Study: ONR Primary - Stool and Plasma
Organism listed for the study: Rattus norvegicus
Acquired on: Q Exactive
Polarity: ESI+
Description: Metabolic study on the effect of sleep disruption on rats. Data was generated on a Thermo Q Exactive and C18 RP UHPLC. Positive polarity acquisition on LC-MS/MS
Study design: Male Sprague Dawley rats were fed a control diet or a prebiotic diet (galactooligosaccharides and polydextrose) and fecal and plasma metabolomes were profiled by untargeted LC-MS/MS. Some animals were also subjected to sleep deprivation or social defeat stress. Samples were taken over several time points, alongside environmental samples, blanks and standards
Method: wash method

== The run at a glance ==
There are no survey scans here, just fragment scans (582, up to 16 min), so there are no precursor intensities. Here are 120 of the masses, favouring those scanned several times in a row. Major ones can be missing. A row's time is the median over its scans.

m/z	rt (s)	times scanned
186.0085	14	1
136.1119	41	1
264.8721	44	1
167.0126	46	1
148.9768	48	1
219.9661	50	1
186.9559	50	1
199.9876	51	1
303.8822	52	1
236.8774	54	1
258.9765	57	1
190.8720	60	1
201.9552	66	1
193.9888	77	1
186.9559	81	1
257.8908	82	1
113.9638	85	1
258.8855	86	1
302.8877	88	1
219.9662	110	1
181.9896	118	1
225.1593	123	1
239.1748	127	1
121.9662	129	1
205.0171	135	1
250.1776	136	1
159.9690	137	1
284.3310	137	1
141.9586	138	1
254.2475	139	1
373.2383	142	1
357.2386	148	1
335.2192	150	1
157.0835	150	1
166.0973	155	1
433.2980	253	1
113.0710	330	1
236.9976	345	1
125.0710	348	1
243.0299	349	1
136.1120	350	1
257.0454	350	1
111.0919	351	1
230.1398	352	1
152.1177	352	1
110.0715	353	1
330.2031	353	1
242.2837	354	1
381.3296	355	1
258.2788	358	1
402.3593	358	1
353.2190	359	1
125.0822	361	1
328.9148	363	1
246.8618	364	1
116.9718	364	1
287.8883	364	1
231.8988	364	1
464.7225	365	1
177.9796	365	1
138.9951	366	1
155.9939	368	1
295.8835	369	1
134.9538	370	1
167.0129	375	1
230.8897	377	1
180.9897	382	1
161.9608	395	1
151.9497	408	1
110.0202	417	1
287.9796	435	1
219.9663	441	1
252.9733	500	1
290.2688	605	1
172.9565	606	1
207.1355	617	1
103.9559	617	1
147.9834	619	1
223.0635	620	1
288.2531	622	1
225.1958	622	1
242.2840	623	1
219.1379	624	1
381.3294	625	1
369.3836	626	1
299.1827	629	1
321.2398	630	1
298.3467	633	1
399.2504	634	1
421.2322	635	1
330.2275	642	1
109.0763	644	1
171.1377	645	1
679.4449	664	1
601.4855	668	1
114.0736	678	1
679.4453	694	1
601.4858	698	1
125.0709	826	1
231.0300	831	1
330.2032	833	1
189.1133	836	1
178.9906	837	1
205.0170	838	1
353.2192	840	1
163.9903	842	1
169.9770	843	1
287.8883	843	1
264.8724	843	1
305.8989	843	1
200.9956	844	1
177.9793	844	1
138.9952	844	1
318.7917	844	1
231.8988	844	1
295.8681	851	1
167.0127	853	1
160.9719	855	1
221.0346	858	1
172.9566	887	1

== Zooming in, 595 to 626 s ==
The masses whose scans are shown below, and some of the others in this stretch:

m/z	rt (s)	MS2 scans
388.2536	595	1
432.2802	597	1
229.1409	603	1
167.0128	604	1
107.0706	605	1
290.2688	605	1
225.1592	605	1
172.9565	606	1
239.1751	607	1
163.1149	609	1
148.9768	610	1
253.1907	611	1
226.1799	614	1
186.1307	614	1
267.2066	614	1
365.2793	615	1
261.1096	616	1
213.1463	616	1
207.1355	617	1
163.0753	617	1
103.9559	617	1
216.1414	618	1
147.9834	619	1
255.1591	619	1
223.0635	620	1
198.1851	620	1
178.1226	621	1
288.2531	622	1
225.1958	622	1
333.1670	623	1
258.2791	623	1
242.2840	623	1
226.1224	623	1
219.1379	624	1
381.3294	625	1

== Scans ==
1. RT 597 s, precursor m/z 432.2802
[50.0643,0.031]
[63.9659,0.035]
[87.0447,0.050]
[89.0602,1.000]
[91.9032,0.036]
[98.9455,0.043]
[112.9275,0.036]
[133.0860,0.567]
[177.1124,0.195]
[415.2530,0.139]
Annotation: [M+NH4]+ of C18H38O10: Nonaethylene glycol, OCCOCCOCCOCCOCCOCCOCCOCCOCCO, or an isomer much like it.
Annotated peaks: 87.0447 = C4H7O2+; 89.0602 = C4H9O2+; 133.0860 = C6H13O3+; 177.1124 = C8H17O4+; 415.2530 = C18H39O10+ loss of NH3
Ranked candidates for C18H38O10 [M+NH4]+: Nonaethylene glycol, OCCOCCOCCOCCOCCOCCOCCOCCOCCO 44%; not listed 56%

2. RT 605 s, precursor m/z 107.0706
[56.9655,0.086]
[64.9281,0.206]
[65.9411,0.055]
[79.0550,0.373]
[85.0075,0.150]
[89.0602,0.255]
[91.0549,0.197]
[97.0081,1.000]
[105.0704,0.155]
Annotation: Ion C4H11O3+, likely [M+H]+ of C4H10O3; structure open. Some main peaks are unassigned, so the spectrum may be mixed.

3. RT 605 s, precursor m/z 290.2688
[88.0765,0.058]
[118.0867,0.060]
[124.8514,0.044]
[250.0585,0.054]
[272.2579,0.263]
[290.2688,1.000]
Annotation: Ion C16H36NO3+, likely [M+H]+ of C16H35NO3; structure open.
Annotated peaks: 88.0765 = C4H10NO+; 118.0867 = C5H12NO2+; 272.2579 = C16H34NO2+ loss of H2O; 290.2688 = C16H36NO3+ (precursor)
Ranked candidates: 1-[bis(2-hydroxyethyl)amino]dodecan-2-ol, CCCCCCCCCCC(O)CN(CCO)CCO as [M+H]+ 12%; 3-[2-hydroxydodecyl(methyl)amino]propane-1,2-diol, CCCCCCCCCCC(O)CN(C)CC(O)CO as [M+H]+ 5%; 16-hydroxypalmitic acid, O=C(O)CCCCCCCCCCCCCCCO as [M+NH4]+ 3%; not listed 80%

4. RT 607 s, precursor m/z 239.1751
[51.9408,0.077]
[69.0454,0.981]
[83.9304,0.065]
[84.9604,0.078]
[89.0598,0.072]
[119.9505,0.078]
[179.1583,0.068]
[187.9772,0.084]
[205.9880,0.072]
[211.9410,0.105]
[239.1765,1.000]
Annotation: Ion C13H23N2O2+, likely [M+H]+ of C13H22N2O2; structure open.
Annotated peaks: 69.0454 = C3H5N2+; 239.1765 = C13H23N2O2+ (precursor)
Ranked candidates for C13H22N2O2 [M+H]+: 10-imidazol-1-yldecanoic acid, O=C(O)CCCCCCCCCn1ccnc1 24%; 8-imidazol-1-yl-8-methylnonanoic acid, CC(C)(CCCCCCC(=O)O)n1ccnc1 11%; not listed 65%

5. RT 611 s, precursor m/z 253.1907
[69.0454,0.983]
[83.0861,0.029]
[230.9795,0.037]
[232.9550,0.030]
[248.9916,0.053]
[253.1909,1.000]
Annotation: Tentative composition C14H25N2O2+.
Annotated peaks: 69.0454 = C3H5N2+; 253.1909 = C14H25N2O2+ (precursor)
Ranked candidates for C14H24N2O2 [M+H]+: 11-imidazol-1-ylundecanoic acid, O=C(O)CCCCCCCCCCn1ccnc1 37%; not listed 63%

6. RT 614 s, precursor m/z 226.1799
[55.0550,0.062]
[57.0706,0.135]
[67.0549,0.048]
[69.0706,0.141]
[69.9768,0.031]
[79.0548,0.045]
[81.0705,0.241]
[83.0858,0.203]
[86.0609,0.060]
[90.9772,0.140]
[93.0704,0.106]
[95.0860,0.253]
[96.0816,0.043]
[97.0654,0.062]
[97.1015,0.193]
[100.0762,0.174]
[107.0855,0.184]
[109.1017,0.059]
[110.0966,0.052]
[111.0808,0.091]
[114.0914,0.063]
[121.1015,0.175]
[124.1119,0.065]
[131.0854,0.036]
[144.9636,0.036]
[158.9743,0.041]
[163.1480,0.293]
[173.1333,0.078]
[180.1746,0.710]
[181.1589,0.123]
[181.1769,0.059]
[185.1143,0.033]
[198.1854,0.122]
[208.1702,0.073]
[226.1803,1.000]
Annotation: Ion formula C13H24NO2+; adduct and structure open.
Annotated peaks: 55.0550 = C4H7+; 57.0706 = C4H9+; 67.0549 = C5H7+; 69.0706 = C5H9+; 79.0548 = C6H7+; 81.0705 = C6H9+; 83.0858 = C6H11+; 86.0609 = C4H8NO+; 93.0704 = C7H9+; 95.0860 = C7H11+; 96.0816 = C6H10N+; 97.0654 = C6H9O+; 97.1015 = C7H13+; 100.0762 = C5H10NO+; 107.0855 = C8H11+; 109.1017 = C8H13+; 110.0966 = C7H12N+; 111.0808 = C7H11O+; 114.0914 = C6H12NO+; 121.1015 = C9H13+; 124.1119 = C8H14N+; 131.0854 = C10H11+; 163.1480 = C12H19+ loss of CH5NO2; 173.1333 = C13H17+ loss of 2 H2O + NH3; 180.1746 = C12H22N+ loss of CH2O2; 181.1589 = C12H21O+ loss of CH3NO; 198.1854 = C12H24NO+ loss of CO; 208.1702 = C13H22NO+ loss of H2O; 226.1803 = C13H24NO2+ (precursor)
Ranked candidates: 13-amino-13-oxotridecanoic acid, NC(=O)CCCCCCCCCCCC(=O)O as [M+H-H2O]+ (in silico) 9%; azacyclotetradecane-2,14-dione, O=C1CCCCCCCCCCCC(=O)N1 as [M+H]+ 3%; 12-(methylamino)-12-oxododecanoic acid, CNC(=O)CCCCCCCCCCC(=O)O as [M+H-H2O]+ 3%; not listed 85%

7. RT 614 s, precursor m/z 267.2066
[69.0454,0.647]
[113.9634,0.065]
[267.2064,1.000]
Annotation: Ion formula C15H27N2O2+; adduct and structure open. Another ion of the same compound would help confirm this.
Annotated peaks: 69.0454 = C3H5N2+; 267.2064 = C15H27N2O2+ (precursor)

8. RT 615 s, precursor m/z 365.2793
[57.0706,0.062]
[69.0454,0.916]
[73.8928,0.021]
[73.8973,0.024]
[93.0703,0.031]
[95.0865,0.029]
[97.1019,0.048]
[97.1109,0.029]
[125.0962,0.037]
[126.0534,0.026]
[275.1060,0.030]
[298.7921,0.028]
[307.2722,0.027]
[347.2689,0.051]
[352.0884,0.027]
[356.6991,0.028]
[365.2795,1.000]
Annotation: Ion C21H37N2O3+, likely [M+H]+ of C21H36N2O3; structure open.
Annotated peaks: 57.0706 = C4H9+; 69.0454 = C3H5N2+; 97.1019 = C7H13+; 125.0962 = C8H13O+; 347.2689 = C21H35N2O2+ loss of H2O; 365.2795 = C21H37N2O3+ (precursor)

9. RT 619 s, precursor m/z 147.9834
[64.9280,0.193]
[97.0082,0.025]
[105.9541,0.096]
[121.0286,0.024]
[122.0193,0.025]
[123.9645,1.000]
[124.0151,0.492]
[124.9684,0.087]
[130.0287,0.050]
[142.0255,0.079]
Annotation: Likely inorganic or metal-containing ion.

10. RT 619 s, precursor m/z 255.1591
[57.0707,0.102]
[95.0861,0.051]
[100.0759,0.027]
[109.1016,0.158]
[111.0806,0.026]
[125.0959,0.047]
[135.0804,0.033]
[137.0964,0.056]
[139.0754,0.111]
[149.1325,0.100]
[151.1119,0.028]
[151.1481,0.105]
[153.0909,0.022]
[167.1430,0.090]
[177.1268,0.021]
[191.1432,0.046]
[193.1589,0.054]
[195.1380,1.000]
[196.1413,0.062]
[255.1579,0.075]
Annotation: Ion C14H23O4+, likely [M+H]+ of C14H22O4; structure open.
Annotated peaks: 57.0707 = C4H9+; 95.0861 = C7H11+; 109.1016 = C8H13+; 125.0959 = C8H13O+; 137.0964 = C9H13O+; 139.0754 = C8H11O2+; 149.1325 = C11H17+; 151.1481 = C11H19+; 167.1430 = C11H19O+ loss of C3H4O3; 191.1432 = C13H19O+ loss of CH2O2 + H2O; 193.1589 = C13H21O+ loss of CH2O3; 195.1380 = C12H19O2+ loss of C2H4O2; 255.1579 = C14H23O4+ (precursor)

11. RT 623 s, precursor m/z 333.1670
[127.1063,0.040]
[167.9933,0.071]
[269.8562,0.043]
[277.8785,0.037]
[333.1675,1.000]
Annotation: Tentative composition C17H26NaO5+. A better scan would help confirm this.

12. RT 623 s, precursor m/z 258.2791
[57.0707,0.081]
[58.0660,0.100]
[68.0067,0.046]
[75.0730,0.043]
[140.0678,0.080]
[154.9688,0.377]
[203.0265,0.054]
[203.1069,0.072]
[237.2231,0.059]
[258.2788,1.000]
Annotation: Tentative composition C16H36NO+.

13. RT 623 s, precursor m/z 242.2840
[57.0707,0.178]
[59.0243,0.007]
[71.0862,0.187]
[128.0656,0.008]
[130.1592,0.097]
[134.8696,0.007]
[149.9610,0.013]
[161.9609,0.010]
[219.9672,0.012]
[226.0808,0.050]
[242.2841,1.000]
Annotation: Ion formula C16H36N+; adduct and structure open.
Annotated peaks: 57.0707 = C4H9+; 71.0862 = C5H11+; 130.1592 = C8H20N+; 242.2841 = C16H36N+ (precursor)

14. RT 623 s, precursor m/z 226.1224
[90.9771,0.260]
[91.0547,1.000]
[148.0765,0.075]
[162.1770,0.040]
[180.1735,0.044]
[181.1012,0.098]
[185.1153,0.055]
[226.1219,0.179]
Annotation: Ion formula C15H16NO+; adduct and structure open.
Annotated peaks: 91.0547 = C7H7+; 148.0765 = C9H10NO+ loss of C6H6; 181.1012 = C14H13+ loss of CH3NO; 226.1219 = C15H16NO+ (precursor)

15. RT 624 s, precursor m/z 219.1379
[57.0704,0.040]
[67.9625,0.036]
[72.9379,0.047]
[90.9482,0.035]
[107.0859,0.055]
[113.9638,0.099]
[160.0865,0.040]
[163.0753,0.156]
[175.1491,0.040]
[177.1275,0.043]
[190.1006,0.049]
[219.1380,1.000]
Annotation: Ion formula C14H19O2+; adduct and structure open.
Annotated peaks: 57.0704 = C4H9+; 107.0859 = C8H11+; 163.0753 = C10H11O2+ loss of C4H8; 175.1491 = C13H19+ loss of CO2; 177.1275 = C12H17O+ loss of C2H2O; 219.1380 = C14H19O2+ (precursor)

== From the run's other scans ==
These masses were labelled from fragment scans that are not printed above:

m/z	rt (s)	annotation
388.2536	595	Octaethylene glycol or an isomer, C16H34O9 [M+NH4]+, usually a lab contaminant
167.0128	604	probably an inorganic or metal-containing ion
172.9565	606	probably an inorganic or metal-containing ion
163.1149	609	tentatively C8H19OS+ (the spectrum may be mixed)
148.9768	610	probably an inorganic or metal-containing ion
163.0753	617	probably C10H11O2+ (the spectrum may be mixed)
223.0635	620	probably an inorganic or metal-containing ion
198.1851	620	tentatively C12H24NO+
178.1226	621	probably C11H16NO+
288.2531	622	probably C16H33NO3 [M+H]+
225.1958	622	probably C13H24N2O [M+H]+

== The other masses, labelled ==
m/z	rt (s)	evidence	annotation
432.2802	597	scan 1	Nonaethylene glycol or an isomer, C18H38O10 [M+NH4]+, usually a lab contaminant
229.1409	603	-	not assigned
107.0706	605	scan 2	probably C4H10O3 [M+H]+ (the spectrum may be mixed)
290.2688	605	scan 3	probably C16H35NO3 [M+H]+
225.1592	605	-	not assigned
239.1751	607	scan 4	probably C13H22N2O2 [M+H]+
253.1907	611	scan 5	tentatively C14H25N2O2+
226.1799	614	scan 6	C13H24NO2+
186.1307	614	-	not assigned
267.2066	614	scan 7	probably C15H27N2O2+
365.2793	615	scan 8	probably C21H36N2O3 [M+H]+
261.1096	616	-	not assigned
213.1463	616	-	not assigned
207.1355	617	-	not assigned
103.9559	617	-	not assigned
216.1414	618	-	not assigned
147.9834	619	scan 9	probably an inorganic or metal-containing ion
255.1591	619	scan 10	probably C14H22O4 [M+H]+
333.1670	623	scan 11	tentatively C17H26NaO5+
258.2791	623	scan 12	tentatively C16H36NO+
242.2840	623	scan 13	C16H36N+
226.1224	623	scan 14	C15H16NO+
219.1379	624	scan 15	C14H19O2+
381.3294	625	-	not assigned